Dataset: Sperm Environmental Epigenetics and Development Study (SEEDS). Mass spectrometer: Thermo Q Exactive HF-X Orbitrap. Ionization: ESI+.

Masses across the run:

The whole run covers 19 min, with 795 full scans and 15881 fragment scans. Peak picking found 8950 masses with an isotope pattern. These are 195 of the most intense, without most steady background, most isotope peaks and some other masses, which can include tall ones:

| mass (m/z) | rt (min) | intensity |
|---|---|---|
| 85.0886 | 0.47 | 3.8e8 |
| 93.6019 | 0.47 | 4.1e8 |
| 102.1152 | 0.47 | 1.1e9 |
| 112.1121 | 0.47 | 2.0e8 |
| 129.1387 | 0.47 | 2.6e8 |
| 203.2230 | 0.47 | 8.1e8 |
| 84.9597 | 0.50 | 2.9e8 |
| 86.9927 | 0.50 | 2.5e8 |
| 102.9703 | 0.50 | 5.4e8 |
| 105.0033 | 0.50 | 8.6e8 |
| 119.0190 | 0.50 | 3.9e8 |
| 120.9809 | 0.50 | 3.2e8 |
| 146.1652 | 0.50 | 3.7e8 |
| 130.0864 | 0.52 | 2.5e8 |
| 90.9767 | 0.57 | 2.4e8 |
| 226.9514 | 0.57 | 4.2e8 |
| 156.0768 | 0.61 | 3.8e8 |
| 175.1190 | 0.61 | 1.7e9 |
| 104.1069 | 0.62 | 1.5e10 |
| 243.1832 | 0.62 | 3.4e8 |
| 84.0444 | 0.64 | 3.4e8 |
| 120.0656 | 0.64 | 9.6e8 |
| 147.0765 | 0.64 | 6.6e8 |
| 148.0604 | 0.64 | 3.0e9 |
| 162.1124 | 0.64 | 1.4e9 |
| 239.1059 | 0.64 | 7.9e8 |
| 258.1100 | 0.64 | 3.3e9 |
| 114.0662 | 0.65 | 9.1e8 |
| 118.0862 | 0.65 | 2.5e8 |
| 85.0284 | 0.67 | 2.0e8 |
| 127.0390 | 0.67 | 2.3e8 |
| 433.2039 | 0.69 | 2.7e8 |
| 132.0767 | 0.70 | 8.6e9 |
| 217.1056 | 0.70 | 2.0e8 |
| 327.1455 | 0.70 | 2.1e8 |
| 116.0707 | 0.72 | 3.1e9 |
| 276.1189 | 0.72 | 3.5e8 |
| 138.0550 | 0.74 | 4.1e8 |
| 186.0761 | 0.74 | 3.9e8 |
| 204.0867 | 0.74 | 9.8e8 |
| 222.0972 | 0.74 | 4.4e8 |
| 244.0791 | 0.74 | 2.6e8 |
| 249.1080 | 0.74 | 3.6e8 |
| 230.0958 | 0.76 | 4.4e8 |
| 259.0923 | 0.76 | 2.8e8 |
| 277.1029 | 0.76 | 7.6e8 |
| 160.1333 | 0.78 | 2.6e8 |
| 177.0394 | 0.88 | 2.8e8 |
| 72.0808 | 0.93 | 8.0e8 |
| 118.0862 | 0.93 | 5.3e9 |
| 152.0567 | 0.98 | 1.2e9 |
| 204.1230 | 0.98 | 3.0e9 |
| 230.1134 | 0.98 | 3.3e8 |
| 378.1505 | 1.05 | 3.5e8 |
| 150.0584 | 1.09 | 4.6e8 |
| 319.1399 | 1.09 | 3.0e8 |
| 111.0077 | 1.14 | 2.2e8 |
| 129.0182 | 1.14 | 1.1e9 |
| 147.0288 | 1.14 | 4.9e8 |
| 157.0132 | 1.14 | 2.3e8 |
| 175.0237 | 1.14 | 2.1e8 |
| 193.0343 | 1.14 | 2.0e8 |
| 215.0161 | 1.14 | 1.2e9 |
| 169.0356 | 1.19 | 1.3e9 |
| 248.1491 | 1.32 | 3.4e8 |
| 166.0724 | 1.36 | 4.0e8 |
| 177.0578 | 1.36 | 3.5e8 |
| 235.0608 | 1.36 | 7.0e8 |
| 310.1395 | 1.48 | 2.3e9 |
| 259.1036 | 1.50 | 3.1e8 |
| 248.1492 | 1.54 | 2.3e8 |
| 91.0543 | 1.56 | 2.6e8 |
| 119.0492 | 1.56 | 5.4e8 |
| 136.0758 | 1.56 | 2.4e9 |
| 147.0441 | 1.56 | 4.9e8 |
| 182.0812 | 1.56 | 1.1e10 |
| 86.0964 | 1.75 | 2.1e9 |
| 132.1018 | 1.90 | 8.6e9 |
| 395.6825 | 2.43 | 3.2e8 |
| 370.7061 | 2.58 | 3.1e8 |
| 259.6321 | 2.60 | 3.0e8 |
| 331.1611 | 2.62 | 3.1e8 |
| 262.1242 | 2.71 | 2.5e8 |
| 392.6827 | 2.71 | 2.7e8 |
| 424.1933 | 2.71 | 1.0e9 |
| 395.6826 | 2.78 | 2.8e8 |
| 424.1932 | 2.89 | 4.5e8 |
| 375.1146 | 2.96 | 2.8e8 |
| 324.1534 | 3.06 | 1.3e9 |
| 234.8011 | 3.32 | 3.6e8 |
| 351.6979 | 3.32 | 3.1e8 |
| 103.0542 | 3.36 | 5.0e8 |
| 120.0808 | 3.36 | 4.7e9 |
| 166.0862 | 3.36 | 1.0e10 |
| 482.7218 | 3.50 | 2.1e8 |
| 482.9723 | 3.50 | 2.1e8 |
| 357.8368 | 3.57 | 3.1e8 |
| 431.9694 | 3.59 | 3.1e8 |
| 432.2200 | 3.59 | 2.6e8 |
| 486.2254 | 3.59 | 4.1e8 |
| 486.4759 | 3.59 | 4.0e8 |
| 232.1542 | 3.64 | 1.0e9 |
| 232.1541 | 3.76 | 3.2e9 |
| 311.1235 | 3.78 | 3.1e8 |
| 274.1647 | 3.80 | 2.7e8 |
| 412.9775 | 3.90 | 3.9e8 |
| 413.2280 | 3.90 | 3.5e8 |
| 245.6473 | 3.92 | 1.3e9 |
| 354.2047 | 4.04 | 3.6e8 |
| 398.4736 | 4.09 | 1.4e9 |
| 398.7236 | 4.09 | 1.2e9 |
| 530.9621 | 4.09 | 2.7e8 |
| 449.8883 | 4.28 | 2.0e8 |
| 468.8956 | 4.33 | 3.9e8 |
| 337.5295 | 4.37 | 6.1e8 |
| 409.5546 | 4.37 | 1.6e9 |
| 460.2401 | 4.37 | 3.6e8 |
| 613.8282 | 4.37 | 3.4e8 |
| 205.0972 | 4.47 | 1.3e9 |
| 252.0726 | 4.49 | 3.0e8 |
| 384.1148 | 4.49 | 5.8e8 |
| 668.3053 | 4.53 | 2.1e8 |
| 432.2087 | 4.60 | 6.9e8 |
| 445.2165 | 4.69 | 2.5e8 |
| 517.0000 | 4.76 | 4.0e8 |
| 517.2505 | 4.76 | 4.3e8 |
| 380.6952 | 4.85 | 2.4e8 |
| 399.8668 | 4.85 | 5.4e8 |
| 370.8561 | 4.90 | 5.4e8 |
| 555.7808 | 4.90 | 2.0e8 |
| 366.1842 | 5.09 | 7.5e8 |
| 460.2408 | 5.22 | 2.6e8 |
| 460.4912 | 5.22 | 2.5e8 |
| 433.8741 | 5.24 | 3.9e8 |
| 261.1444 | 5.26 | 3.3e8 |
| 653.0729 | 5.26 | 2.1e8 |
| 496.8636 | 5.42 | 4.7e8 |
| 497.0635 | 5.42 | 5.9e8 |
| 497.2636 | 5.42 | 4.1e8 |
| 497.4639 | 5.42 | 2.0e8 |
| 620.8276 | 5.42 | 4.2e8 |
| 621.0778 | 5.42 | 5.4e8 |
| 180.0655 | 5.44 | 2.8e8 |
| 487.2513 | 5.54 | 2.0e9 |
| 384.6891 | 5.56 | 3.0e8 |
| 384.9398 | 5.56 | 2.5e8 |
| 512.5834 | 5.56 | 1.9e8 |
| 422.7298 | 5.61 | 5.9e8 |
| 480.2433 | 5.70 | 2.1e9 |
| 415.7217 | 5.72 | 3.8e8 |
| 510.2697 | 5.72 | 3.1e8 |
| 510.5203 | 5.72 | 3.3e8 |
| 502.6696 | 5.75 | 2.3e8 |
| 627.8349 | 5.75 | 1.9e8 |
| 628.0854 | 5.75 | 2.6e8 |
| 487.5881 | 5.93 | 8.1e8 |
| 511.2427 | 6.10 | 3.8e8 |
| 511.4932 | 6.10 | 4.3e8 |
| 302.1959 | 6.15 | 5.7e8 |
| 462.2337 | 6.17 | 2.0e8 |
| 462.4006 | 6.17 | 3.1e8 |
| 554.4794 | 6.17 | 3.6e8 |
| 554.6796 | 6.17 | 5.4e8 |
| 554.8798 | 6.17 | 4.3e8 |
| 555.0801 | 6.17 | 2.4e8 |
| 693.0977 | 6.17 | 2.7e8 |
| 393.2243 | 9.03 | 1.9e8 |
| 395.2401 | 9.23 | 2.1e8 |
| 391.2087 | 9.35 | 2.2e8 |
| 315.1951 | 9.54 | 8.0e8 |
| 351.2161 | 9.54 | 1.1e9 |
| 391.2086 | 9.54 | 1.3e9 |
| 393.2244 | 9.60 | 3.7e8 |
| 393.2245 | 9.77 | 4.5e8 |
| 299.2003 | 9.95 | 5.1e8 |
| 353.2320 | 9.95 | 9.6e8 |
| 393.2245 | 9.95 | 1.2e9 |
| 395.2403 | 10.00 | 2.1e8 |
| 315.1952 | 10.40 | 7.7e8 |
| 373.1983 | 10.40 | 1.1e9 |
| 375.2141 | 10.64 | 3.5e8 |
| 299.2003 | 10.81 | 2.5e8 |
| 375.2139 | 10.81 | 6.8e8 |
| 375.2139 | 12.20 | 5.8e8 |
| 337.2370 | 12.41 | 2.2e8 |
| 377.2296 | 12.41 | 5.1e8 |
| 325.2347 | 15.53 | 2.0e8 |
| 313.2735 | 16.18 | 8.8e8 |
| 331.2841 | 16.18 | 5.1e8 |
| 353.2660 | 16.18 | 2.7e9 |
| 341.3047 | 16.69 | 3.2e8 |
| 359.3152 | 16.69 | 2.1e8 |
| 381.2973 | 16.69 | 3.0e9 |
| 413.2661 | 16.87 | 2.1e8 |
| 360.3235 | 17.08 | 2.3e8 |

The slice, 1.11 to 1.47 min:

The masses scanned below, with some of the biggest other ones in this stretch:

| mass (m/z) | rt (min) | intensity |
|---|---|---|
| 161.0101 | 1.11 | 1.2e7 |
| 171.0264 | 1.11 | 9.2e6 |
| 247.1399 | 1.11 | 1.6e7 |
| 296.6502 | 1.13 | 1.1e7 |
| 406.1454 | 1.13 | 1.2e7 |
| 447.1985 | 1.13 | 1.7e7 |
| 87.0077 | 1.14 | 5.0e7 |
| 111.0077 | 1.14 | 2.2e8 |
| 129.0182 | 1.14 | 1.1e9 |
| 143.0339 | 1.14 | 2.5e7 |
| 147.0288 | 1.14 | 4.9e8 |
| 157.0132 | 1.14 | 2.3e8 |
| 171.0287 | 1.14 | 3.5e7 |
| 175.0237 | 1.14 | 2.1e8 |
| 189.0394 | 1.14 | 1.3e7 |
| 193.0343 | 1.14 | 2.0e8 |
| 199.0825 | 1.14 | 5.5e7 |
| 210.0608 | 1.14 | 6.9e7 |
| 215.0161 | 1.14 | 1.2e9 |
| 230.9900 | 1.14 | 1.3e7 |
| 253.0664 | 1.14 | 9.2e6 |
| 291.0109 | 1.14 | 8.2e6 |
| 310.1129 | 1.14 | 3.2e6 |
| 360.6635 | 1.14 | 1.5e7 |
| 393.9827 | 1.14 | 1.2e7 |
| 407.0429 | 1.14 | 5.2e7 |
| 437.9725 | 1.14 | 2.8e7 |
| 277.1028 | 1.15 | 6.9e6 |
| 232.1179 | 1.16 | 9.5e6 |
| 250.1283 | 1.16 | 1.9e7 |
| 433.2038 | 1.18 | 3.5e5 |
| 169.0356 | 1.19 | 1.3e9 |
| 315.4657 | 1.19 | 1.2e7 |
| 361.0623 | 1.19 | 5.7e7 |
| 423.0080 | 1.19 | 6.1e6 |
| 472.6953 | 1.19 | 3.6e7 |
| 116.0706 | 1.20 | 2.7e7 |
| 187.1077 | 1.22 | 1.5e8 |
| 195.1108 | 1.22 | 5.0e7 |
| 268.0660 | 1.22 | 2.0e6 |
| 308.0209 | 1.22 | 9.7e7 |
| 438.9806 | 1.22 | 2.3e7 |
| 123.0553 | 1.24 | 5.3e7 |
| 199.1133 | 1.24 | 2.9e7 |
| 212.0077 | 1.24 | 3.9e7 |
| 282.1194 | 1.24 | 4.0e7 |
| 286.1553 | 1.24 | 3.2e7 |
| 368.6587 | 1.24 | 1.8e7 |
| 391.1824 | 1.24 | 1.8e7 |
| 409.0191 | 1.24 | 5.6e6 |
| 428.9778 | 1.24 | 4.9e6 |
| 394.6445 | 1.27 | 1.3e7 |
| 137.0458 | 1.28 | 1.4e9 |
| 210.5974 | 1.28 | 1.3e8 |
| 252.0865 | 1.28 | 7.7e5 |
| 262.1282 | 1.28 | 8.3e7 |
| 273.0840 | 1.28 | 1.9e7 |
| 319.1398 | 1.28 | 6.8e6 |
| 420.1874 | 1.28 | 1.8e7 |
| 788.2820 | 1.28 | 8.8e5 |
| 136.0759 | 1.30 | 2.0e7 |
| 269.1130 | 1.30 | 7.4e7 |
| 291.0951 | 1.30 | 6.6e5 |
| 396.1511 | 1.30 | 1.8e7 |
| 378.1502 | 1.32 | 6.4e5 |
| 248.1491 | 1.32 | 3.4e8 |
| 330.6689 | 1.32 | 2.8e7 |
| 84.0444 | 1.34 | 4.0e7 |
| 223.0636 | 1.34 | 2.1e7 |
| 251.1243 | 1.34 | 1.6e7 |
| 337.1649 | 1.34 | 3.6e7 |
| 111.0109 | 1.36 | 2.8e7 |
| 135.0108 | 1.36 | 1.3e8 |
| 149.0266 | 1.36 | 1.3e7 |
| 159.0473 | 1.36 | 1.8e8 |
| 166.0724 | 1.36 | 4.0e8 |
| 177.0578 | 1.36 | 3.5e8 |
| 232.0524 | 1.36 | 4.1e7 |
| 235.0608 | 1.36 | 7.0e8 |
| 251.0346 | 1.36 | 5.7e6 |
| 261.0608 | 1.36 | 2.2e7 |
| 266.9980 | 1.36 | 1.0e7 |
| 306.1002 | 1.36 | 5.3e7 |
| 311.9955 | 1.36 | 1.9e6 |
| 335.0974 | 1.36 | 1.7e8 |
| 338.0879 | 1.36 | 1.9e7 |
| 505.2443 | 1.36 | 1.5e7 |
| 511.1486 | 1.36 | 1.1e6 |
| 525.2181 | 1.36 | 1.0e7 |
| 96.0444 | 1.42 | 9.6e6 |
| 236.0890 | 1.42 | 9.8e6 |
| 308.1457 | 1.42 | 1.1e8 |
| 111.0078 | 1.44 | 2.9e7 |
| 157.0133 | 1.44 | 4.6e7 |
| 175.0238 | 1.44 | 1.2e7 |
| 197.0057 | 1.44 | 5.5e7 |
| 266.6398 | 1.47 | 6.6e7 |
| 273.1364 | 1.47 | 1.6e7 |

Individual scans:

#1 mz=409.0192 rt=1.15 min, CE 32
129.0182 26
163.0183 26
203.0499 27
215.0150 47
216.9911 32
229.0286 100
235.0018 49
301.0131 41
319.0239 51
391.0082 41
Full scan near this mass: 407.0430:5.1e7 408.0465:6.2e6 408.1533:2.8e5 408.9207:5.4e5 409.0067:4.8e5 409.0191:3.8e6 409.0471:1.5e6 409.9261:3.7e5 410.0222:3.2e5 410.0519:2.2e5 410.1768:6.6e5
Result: Likely metal adduct ion.

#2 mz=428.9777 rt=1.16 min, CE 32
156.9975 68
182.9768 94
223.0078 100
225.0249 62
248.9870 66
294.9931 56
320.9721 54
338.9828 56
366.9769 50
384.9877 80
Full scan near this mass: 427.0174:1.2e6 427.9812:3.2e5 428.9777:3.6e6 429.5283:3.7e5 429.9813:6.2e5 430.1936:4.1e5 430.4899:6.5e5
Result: Mass differences fit CO2 to 384.9877. Formula candidates: C15H11O11P2+ 0.23.

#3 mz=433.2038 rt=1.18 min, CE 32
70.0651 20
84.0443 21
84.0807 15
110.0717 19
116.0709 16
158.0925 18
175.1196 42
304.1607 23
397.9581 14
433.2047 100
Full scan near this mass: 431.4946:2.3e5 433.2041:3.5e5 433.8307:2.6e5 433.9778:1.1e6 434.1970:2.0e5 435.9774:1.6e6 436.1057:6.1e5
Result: Tentative composition C16H29N6O8+.
Ranked candidates for C16H28N6O8 [M+H]+: glutamylglutamylarginine, NC(N)=NCCCC(NC(=O)C(CCC(=O)O)NC(=O)C(N)CCC(=O)O)C(=O)O 0.36; not listed 0.64
Peaks: 433.2047 C16H29N6O8+ (precursor); 304.1607 C11H22N5O5+ (loss of C5H7NO3); 175.1196 C6H15N4O2+; 158.0925 C6H12N3O2+; 116.0709 C5H10NO2+; 110.0717 C5H8N3+; 84.0807 C5H10N+; 84.0443 C4H6NO+; 70.0651 C4H8N+

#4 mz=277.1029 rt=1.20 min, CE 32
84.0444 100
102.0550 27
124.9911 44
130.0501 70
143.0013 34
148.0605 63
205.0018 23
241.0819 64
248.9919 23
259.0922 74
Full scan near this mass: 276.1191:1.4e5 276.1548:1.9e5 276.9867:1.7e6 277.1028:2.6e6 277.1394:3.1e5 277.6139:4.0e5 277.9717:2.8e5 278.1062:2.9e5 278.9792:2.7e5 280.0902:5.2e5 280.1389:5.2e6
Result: [M+H]+ of C10H16N2O7; a weak lead is Glu-glu, NC(CCC(=O)O)C(=O)NC(CCC(=O)O)C(=O)O or something close to it. Likely class: Carboxylic acids and derivatives.
Peaks: 259.0922 C10H15N2O6+ (loss of H2O); 241.0819 C10H13N2O5+ (loss of 2 H2O); 148.0605 C5H10NO4+ (loss of C5H7NO3); 130.0501 C5H8NO3+ (loss of C5H9NO4); 102.0550 C4H8NO2+ (loss of C6H9NO5); 84.0444 C4H6NO+ (loss of C6H11NO6)

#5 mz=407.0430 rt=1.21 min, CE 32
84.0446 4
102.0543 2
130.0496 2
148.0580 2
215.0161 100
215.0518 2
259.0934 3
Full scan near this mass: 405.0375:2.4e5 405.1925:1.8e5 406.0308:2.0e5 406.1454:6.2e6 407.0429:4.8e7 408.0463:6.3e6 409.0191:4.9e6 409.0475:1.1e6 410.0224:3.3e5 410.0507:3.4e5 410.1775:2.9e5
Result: Ion C12H16NaO14+, likely [2M+Na]+ of C6H8O7; structure open. This ion alone may not settle the call.
Peaks: 215.0161 C6H8NaO7+ (loss of C6H8O7)

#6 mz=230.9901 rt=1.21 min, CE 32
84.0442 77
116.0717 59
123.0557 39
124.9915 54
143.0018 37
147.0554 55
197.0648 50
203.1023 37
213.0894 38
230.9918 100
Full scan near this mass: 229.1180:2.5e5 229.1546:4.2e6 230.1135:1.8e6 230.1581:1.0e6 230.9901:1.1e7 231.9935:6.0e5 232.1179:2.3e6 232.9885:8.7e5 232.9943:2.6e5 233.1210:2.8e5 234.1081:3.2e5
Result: Elutes with scan 5, and together they fit one molecule, C6H8O7, as [2M+Na]+ there and [M+K]+ here. So this ion is probably C6H8KO7+.

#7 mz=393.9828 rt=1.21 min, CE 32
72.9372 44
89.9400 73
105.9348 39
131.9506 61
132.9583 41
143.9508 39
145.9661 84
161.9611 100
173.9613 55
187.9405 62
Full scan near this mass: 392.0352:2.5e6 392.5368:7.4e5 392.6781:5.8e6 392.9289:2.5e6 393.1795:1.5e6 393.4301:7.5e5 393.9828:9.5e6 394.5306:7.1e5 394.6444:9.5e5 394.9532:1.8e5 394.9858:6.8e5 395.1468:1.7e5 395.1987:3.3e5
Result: Likely inorganic or metal-containing ion.

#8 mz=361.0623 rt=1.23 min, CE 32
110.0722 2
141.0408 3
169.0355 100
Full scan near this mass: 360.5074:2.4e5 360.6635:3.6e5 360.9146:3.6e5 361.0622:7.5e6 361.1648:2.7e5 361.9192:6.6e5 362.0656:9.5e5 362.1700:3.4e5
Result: Formula candidates: C11H13N4O10+ 0.81. Top candidate: [M+H]+ of C11H12N4O10.

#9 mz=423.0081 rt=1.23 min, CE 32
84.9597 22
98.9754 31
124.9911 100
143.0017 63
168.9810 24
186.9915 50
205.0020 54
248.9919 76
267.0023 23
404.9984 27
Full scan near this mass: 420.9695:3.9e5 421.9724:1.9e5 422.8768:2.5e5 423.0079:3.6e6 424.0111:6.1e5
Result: Probably not a sample metabolite as such: calcium adduct ion, CaC13H14NO11Na+.

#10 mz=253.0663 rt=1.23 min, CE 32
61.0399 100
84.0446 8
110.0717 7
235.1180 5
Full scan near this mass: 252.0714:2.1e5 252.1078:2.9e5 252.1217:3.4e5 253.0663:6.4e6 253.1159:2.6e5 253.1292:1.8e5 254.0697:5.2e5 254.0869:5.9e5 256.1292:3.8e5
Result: Tentative composition C7H13N2O8+.
Peaks: 84.0446 C4H6NO+ (loss of C3H7NO7)

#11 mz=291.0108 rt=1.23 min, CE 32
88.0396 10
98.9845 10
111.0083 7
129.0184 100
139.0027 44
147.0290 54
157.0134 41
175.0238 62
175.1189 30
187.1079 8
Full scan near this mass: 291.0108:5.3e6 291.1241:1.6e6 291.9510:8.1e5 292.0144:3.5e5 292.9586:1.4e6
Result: Ion C6H12O11P+, likely [M+H]+ of C6H11O11P; structure open. A better scan would help confirm this.
Peaks: 157.0134 C6H5O5+; 147.0290 C5H7O5+ (loss of CH5O6P); 129.0184 C5H5O4+; 111.0083 C5H3O3+; 98.9845 H4O4P+ (loss of C6H8O7)

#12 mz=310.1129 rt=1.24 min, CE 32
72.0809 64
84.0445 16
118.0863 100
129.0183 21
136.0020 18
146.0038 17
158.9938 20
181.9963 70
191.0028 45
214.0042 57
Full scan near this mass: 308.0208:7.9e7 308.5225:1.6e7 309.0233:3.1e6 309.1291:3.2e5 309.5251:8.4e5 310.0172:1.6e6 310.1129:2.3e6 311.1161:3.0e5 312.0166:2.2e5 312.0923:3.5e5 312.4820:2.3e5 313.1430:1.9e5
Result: Ion C11H20NO9+, likely [M+H]+ of C11H19NO9; structure open. Some main peaks are unassigned, so the spectrum may be mixed. The spectrum may be mixed.

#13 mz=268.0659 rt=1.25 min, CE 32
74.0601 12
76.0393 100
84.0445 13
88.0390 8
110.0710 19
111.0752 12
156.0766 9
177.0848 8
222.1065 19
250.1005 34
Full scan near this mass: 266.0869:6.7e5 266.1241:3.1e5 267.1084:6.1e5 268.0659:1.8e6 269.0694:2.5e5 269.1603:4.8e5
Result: Low-mass fragments fit 110.0710 C5H8N3+, 88.0390 C3H6NO2+, 84.0445 C4H6NO+, 76.0393 C2H6NO2+, 74.0601 C3H8NO+.

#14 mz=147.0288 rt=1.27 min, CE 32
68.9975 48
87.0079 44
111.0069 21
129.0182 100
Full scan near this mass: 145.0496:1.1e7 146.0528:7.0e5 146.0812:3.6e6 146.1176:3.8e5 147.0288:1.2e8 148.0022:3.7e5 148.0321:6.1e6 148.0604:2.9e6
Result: Likely Acetonedicarboxylic acid, O=C(O)CC(=O)CC(=O)O (C5H6O5, [M+H]+).
Ranked candidates for C5H6O5 [M+H]+: Acetonedicarboxylic acid, O=C(O)CC(=O)CC(=O)O 0.81; not listed 0.19
Peaks: 129.0182 C5H5O4+ (loss of H2O); 111.0069 C5H3O3+ (loss of 2 H2O); 87.0079 C3H3O3+ (loss of C2H4O2); 68.9975 C3HO2+ (loss of C2H6O3)

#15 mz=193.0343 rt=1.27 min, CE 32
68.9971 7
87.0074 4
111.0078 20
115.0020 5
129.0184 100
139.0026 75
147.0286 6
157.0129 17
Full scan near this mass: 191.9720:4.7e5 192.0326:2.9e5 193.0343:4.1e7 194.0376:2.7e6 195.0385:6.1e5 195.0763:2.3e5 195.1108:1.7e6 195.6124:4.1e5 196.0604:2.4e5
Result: Elutes with scan 5, and together they fit one molecule, C6H8O7, as [2M+Na]+ there and [M+H]+ here. Putatively Citric acid (C6H8O7, [M+H]+): O=C(O)CC(O)(CC(=O)O)C(=O)O A positional isomer or stereoisomer could give the same spectrum. (Organic acids and derivatives / Carboxylic acids and derivatives).
Peaks: 157.0129 C6H5O5+ (loss of 2 H2O); 147.0286 C5H7O5+ (loss of CH2O2); 129.0184 C5H5O4+ (loss of CH2O2 + H2O); 115.0020 C4H3O4+ (loss of C2H6O3); 111.0078 C5H3O3+; 87.0074 C3H3O3+ (loss of C3H6O4); 68.9971 C3HO2+ (loss of C3H8O5)

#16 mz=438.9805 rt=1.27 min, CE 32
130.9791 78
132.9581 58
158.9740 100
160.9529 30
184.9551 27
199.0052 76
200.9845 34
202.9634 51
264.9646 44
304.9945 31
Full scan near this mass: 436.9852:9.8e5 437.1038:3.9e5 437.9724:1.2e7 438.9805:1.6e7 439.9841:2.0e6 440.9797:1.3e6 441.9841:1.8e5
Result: Likely inorganic or metal-containing ion.

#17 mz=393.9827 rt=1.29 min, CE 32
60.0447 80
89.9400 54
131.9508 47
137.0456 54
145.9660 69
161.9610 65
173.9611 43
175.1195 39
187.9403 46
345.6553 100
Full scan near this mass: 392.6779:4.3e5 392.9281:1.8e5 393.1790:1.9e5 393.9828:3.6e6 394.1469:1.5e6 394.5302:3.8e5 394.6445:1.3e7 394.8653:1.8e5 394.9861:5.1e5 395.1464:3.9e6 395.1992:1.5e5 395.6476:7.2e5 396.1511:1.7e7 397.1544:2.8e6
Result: Likely inorganic or metal-containing ion. The spectrum may be mixed.

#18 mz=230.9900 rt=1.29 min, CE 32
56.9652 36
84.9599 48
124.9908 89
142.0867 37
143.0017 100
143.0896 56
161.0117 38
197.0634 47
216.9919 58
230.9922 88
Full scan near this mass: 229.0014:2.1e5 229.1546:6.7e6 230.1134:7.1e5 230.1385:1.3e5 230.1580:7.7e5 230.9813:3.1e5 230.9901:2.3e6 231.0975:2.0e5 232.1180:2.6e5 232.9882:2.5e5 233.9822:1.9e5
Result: Appears at about the same time as scan 15, and together they fit one molecule, C6H8O7, as [M+H]+ there and [M+K]+ here. Going by this scan only: Not annotated.

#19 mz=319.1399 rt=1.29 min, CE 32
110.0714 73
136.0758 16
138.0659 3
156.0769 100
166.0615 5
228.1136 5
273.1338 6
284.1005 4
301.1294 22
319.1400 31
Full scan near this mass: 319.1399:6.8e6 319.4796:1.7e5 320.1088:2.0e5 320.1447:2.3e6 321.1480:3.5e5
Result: Likely YH dipeptide, NC(Cc1ccc(O)cc1)C(=O)NC(Cc1cnc[nH]1)C(=O)O or a close isomer (C15H18N4O4, [M+H]+). Likely class: Carboxylic acids and derivatives.
Peaks: 319.1400 C15H19N4O4+ (precursor); 301.1294 C15H17N4O3+ (loss of H2O); 273.1338 C14H17N4O2+ (loss of CH2O2); 228.1136 C13H14N3O+ (loss of C2H5NO3); 166.0615 C7H8N3O2+ (loss of C8H11NO2); 156.0769 C6H10N3O2+ (loss of C9H9NO2); 136.0758 C8H10NO+ (loss of C7H9N3O3); 110.0714 C5H8N3+

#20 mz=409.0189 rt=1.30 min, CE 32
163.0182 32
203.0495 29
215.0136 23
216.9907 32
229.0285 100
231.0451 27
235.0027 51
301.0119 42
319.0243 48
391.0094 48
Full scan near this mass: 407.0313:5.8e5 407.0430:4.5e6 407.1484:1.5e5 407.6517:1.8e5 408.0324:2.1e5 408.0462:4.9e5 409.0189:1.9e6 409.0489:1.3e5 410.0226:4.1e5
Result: Likely metal adduct ion.

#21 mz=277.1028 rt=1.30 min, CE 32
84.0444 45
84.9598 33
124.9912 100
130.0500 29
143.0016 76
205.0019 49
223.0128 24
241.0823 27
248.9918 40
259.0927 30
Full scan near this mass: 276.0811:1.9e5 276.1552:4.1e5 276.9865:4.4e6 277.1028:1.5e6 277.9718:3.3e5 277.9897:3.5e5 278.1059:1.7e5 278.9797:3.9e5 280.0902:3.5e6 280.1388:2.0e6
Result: Ion C10H17N2O7+, likely [M+H]+ of C10H16N2O7; structure open. Some main peaks are unassigned, so the spectrum may be mixed. The spectrum may be mixed.

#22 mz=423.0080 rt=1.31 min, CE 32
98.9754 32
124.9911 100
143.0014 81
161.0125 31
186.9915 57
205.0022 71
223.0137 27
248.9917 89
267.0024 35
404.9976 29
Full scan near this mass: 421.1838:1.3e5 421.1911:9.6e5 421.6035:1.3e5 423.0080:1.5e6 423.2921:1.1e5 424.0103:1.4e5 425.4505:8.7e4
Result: Probably not a sample metabolite as such: calcium adduct ion, CaC13H14NO11Na+.

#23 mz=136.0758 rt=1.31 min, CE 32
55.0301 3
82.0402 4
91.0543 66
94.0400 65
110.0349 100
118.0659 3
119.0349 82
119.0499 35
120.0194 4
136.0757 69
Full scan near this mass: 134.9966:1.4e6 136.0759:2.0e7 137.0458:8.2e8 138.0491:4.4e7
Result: Ion formula C8H10NO+; adduct and structure open.

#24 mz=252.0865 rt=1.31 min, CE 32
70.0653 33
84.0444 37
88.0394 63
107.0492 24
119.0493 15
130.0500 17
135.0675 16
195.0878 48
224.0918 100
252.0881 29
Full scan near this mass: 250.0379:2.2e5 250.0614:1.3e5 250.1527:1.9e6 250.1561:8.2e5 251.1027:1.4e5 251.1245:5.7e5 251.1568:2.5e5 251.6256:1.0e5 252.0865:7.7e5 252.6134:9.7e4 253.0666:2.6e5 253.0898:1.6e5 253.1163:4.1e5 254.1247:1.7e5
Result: Tentative composition C12H14NO5+.
Peaks: 252.0881 C12H14NO5+ (precursor); 224.0918 C11H14NO4+ (loss of CO); 135.0675 C8H9NO+•; 130.0500 C5H8NO3+ (loss of C7H6O2); 119.0493 C8H7O+ (loss of C4H7NO4); 107.0492 C7H7O+ (loss of C5H7NO4); 88.0394 C3H6NO2+ (loss of C9H8O3); 84.0444 C4H6NO+ (loss of C8H8O4); 70.0653 C4H8N+ (loss of C8H6O5)

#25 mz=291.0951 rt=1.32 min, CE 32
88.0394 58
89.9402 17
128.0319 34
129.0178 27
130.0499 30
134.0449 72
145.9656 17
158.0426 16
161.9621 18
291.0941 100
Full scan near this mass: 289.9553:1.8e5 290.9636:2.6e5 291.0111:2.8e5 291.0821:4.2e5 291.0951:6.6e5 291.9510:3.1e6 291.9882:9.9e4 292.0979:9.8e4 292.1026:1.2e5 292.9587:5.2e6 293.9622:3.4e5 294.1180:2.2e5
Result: Low-mass fragments fit 130.0499 C5H8NO3+, 88.0394 C3H6NO2+. Formula candidates: C12H16N2NaO5+ 0.28. The spectrum may be mixed.

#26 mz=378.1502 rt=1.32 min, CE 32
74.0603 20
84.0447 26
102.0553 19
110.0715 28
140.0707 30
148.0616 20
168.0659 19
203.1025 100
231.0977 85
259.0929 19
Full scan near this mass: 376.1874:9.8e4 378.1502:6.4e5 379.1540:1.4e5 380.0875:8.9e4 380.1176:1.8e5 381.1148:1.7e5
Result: [M+H]+ of C14H23N3O9; a weak lead is Thr-Glu-Glu, CC(O)C(N)C(=O)NC(CCC(=O)O)C(=O)NC(CCC(=O)O)C(=O)O or something close to it.
Ranked candidates for C14H23N3O9 [M+H]+: Thr-Glu-Glu, CC(O)C(N)C(=O)NC(CCC(=O)O)C(=O)NC(CCC(=O)O)C(=O)O 0.35; not listed 0.65
Peaks: 259.0929 C10H15N2O6+ (loss of C4H9NO3); 231.0977 C9H15N2O5+ (loss of C5H9NO4); 203.1025 C8H15N2O4+ (loss of C6H9NO5); 168.0659 C8H10NO3+; 140.0707 C7H10NO2+; 110.0715 C5H8N3+; 102.0553 C4H8NO2+; 84.0447 C4H6NO+; 74.0603 C3H8NO+

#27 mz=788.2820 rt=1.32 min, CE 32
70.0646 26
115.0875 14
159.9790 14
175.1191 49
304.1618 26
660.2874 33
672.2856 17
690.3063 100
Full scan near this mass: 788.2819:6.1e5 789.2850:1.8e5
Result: Mass differences fit H3PO4 to 690.3063. Low-mass fragments fit 70.0646 C4H8N+.

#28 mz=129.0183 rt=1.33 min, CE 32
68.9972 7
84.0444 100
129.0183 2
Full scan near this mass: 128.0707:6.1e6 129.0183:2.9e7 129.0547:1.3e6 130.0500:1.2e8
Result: Comes out with scan 14, and the two masses fit one molecule, C5H6O5, as [M+H]+ there and [M+H-H2O]+ here. The ion is then C5H5O4+.

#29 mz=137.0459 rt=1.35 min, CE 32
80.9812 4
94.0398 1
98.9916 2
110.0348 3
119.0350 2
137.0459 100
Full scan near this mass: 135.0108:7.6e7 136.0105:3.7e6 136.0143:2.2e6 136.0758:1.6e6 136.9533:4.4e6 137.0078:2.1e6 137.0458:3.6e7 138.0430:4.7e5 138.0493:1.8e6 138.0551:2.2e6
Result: Ion C5H5N4O+, likely [M+H]+ of C5H4N4O; structure open.
Ranked candidates for C5H4N4O [M+H]+: Allopurinol, Oc1ncnc2n[nH]cc12 0.17; Hypoxanthine, Oc1ncnc2nc[nH]c12 0.17; 2-Hydroxypurine, O=c1ncc2[nH]cnc2[nH]1 0.09; not listed 0.57
Peaks: 137.0459 C5H5N4O+ (precursor); 119.0350 C5H3N4+ (loss of H2O); 110.0348 C4H4N3O+ (loss of HCN); 94.0398 C4H4N3+ (loss of HNCO)

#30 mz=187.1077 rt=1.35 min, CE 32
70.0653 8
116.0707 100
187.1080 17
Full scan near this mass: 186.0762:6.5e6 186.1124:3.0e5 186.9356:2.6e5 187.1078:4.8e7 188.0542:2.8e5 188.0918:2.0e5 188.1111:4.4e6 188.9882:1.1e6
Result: Likely Alanyl-proline, CC(N)C(=O)N1CCCC1C(=O)O or a close isomer (C8H14N2O3, [M+H]+). Likely class: Carboxylic acids and derivatives.
Peaks: 187.1080 C8H15N2O3+ (precursor); 116.0707 C5H10NO2+ (loss of C3H5NO); 70.0653 C4H8N+ (loss of C4H7NO3)

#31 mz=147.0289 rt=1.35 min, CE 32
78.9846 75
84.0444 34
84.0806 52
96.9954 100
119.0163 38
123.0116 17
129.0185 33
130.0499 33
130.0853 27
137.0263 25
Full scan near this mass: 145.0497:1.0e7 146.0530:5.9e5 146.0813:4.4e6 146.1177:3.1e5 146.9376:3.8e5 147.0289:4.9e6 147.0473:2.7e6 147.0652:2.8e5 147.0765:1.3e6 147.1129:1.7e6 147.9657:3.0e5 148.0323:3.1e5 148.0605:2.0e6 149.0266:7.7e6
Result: Mass differences fit H2O to 129.0185. Low-mass fragments fit 129.0185 C5H5O4+, 84.0444 C4H6NO+. The spectrum may be mixed.

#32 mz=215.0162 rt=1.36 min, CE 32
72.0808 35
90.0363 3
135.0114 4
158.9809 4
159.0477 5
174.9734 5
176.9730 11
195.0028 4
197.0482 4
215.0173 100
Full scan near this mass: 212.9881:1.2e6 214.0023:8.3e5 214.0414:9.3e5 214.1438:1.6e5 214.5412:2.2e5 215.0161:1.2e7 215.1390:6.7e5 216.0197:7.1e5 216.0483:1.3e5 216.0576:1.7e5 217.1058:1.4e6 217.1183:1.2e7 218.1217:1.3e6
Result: Appears at about the same time as scan 15, and together they fit one molecule, C6H8O7, as [M+H]+ there and [M+Na]+ here. So this ion is probably C6H8NaO7+.

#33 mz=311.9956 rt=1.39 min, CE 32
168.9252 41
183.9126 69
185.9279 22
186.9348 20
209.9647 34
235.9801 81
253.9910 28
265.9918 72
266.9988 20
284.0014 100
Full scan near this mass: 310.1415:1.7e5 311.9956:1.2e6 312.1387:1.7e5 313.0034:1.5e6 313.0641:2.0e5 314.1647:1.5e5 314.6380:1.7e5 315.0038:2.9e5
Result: Likely inorganic or metal-containing ion.

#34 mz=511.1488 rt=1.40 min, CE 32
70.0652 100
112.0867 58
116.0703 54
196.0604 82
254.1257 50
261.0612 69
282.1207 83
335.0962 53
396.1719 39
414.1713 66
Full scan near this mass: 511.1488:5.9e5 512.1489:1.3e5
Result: Low-mass fragments fit 116.0703 C5H10NO2+, 112.0867 C5H10N3+, 70.0652 C4H8N+. Formula candidates: C23H21F2N8O2S+ 0.11.

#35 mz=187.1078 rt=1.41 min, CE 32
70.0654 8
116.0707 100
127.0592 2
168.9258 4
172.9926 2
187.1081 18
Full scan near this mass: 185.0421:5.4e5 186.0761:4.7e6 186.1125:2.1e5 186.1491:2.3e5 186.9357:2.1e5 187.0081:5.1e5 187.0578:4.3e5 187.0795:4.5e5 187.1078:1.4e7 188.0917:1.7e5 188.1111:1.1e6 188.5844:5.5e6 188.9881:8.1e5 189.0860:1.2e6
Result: [M+H]+ of C8H14N2O3; a weak lead is Alanyl-proline, CC(N)C(=O)N1CCCC1C(=O)O or something close to it. Likely class: Carboxylic acids and derivatives.
Peaks: 187.1081 C8H15N2O3+ (precursor); 116.0707 C5H10NO2+ (loss of C3H5NO); 70.0654 C4H8N+ (loss of C4H7NO3)

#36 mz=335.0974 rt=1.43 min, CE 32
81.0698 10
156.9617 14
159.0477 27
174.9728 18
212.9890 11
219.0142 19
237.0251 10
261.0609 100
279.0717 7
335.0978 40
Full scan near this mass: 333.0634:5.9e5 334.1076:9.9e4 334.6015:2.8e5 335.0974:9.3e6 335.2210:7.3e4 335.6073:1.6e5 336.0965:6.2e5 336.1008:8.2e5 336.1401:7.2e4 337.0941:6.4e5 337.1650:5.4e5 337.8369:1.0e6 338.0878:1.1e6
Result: Low-mass fragments fit 81.0698 C6H9+. Formula candidates: C10H21N2NaO7P+ 0.29; C14H23O5S2+ 0.11.

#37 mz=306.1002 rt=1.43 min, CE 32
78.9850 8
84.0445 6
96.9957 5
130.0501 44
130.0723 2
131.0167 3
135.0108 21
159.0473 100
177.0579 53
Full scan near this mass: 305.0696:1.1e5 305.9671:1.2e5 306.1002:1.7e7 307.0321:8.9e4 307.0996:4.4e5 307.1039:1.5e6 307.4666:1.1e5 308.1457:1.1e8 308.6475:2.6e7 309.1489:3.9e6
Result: Mass differences fit C5H7NO3 to 177.0579. Formula candidates: C12H20NO6S+ 0.89. Top candidate: [M+H]+ of C12H19NO6S. Assuming C12H20NO6S+: assigned ions: 177.0579 C7H13O3S+, 159.0473 C7H11O2S+, 135.0108 C4H7O3S+, 130.0501 C5H8NO3+, 96.9957 CH5O3S+, 84.0445 C4H6NO+, 78.9850 CH3O2S+.

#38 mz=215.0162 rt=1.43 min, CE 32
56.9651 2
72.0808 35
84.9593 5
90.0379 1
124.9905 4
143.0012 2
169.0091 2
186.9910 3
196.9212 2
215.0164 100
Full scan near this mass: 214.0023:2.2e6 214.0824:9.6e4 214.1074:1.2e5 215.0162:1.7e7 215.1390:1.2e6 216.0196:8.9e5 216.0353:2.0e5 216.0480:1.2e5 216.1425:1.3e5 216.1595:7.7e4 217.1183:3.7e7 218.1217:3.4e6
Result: Elutes with scan 15, and together they fit one molecule, C6H8O7, as [M+H]+ there and [M+Na]+ here. That would make the ion C6H8NaO7+.

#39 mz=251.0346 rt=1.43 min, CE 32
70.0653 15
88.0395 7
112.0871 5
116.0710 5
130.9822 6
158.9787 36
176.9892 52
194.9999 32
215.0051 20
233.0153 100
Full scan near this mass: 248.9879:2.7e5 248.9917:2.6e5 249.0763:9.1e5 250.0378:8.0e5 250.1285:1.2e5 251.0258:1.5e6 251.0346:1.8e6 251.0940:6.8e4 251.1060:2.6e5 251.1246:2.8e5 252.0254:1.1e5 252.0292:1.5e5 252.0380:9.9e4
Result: Low-mass fragments fit 88.0395 C3H6NO2+, 70.0653 C4H8N+. The spectrum may be mixed.

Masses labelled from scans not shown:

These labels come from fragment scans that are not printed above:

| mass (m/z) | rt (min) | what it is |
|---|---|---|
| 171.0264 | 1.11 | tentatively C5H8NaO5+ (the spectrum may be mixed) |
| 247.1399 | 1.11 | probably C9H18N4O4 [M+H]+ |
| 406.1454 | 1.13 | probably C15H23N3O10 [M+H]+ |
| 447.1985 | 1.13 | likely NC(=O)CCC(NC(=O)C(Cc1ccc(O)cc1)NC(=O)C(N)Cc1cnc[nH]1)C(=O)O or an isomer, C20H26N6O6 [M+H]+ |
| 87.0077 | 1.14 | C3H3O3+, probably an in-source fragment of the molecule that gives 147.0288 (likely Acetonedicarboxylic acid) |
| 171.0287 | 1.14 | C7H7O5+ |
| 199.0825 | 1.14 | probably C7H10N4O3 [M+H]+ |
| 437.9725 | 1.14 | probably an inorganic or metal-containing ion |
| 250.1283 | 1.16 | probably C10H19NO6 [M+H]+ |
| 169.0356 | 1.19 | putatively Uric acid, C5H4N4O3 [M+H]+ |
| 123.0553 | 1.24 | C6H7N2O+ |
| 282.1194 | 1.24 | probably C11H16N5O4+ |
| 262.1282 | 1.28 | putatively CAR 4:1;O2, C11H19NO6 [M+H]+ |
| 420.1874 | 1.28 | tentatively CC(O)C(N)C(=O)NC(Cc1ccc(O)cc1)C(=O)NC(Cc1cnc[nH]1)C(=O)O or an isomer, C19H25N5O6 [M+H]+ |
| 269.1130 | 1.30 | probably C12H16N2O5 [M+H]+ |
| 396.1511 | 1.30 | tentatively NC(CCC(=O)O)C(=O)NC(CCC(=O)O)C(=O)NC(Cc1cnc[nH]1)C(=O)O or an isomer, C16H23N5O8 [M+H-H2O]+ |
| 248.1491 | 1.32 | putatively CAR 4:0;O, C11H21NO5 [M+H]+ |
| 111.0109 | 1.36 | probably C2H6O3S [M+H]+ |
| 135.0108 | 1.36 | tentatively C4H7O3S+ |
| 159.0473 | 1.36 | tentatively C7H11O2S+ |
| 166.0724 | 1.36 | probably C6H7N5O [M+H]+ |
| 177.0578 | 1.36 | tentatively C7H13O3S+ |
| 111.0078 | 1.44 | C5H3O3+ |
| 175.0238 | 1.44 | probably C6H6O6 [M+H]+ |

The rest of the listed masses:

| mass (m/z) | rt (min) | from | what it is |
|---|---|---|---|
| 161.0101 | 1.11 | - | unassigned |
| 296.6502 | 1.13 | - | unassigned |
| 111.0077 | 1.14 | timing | probably [M+H-2H2O]+ of the molecule that gives 147.0288 (likely Acetonedicarboxylic acid) |
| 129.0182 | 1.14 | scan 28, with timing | probably [M+H-H2O]+ of the molecule that gives 147.0288 (likely Acetonedicarboxylic acid) |
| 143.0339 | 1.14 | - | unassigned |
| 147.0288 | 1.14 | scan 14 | likely Acetonedicarboxylic acid, C5H6O5 [M+H]+ |
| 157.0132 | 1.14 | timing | probably [M+H-2H2O]+ of the molecule that gives 193.0343 (putatively Citric acid) |
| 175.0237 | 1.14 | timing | probably [M+H-H2O]+ of the molecule that gives 193.0343 (putatively Citric acid) |
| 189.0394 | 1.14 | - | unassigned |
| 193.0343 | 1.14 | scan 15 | putatively Citric acid, C6H8O7 [M+H]+ |
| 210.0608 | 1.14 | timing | probably [M+NH4]+ of the molecule that gives 193.0343 (putatively Citric acid) |
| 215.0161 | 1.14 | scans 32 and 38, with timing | probably [M+Na]+ of the molecule that gives 193.0343 (putatively Citric acid) |
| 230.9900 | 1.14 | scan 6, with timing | probably [M+K]+ of the molecule that gives 193.0343 (putatively Citric acid) |
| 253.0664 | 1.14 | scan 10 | tentatively C7H13N2O8+ |
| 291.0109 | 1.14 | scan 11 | probably C6H11O11P [M+H]+ |
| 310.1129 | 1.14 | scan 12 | probably C11H19NO9 [M+H]+ (the spectrum may be mixed) |
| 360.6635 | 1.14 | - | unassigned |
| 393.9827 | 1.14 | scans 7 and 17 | probably an inorganic or metal-containing ion |
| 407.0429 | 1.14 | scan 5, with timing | probably [2M+Na]+ of the molecule that gives 193.0343 (putatively Citric acid) |
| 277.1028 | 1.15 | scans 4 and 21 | tentatively Glu-glu or an isomer, C10H16N2O7 [M+H]+ |
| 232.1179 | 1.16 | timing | probably [M+H-H2O]+ of the molecule that gives 250.1283 (C10H19NO6) |
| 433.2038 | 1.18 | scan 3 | tentatively C16H29N6O8+ |
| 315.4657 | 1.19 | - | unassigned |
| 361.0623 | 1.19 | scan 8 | unassigned |
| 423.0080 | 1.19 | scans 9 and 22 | probably a calcium adduct ion |
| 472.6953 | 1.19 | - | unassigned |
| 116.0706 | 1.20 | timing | probably an in-source fragment of the molecule that gives 187.1077 (likely Alanyl-proline or an isomer) |
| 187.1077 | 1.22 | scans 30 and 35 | likely Alanyl-proline or an isomer, C8H14N2O3 [M+H]+ |
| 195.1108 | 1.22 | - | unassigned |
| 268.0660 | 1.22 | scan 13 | unassigned |
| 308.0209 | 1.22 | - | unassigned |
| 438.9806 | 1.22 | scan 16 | probably an inorganic or metal-containing ion |
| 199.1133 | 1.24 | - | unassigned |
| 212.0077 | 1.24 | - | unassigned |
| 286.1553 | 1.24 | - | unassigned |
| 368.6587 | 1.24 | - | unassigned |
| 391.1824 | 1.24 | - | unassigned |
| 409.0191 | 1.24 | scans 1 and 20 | probably a metal adduct ion |
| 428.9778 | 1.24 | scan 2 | unassigned |
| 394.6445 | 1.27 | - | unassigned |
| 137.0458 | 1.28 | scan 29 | probably C5H4N4O [M+H]+ |
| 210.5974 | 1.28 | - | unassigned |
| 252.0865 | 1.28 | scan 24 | tentatively C12H14NO5+ |
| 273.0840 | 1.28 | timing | probably [2M+H]+ of the molecule that gives 137.0458 (C5H4N4O) |
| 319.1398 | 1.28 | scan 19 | likely YH dipeptide or an isomer, C15H18N4O4 [M+H]+ |
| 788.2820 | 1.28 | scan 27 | unassigned |
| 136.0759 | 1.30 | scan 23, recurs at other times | probably C8H10NO+ (perhaps background, or a peak's tail) |
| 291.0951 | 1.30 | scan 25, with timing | probably [M+Na]+ of the molecule that gives 269.1130 (C12H16N2O5) |
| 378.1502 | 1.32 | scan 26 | tentatively Thr-Glu-Glu or an isomer, C14H23N3O9 [M+H]+ |
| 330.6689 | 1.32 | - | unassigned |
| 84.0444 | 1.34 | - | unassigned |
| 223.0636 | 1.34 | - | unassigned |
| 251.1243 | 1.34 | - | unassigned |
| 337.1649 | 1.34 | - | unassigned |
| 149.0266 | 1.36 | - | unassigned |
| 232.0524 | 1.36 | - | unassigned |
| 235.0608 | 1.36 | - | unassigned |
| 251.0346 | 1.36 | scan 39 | unassigned |
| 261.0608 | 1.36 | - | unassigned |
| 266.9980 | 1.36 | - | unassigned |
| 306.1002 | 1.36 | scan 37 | unassigned |
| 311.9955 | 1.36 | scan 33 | probably an inorganic or metal-containing ion |
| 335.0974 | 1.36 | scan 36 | unassigned |
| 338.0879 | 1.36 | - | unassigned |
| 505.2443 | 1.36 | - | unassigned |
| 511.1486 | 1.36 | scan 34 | unassigned |
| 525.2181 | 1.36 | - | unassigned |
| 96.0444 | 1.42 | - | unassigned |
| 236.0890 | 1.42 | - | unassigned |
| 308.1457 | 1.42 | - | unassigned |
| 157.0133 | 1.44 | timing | probably [M+H-H2O]+ of the molecule that gives 175.0238 (C6H6O6) |
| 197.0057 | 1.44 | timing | probably [M+Na]+ of the molecule that gives 175.0238 (C6H6O6) |
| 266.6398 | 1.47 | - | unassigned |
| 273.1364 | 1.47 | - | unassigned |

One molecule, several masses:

- At 1.14 min, 4 masses probably come from one molecule, likely Acetonedicarboxylic acid (C5H6O5): 147.0288 [M+H]+, 129.0182 [M+H-H2O]+, 111.0077 [M+H-2H2O]+ and 87.0077 fragment.
- At 1.14 min, 7 masses probably come from one molecule, putatively Citric acid (C6H8O7): 193.0343 [M+H]+, 215.0161 [M+Na]+, 210.0608 [M+NH4]+, 230.9900 [M+K]+, 175.0237 [M+H-H2O]+, 157.0132 [M+H-2H2O]+ and 407.0429 [2M+Na]+.
- At 1.16 min, 2 masses probably come from one molecule, C10H19NO6: 250.1283 [M+H]+ and 232.1179 [M+H-H2O]+.
- At 1.22 min, 2 masses probably come from one molecule, likely Alanyl-proline or an isomer (C8H14N2O3): 187.1077 [M+H]+ and 116.0706 fragment.
- At 1.28 min, 2 masses probably come from one molecule, C5H4N4O: 137.0458 [M+H]+ and 273.0840 [2M+H]+.
- At 1.30 min, 2 masses probably come from one molecule, C12H16N2O5: 269.1130 [M+H]+ and 291.0951 [M+Na]+.
- At 1.44 min, 3 masses probably come from one molecule, C6H6O6: 175.0238 [M+H]+, 197.0057 [M+Na]+ and 157.0133 [M+H-H2O]+.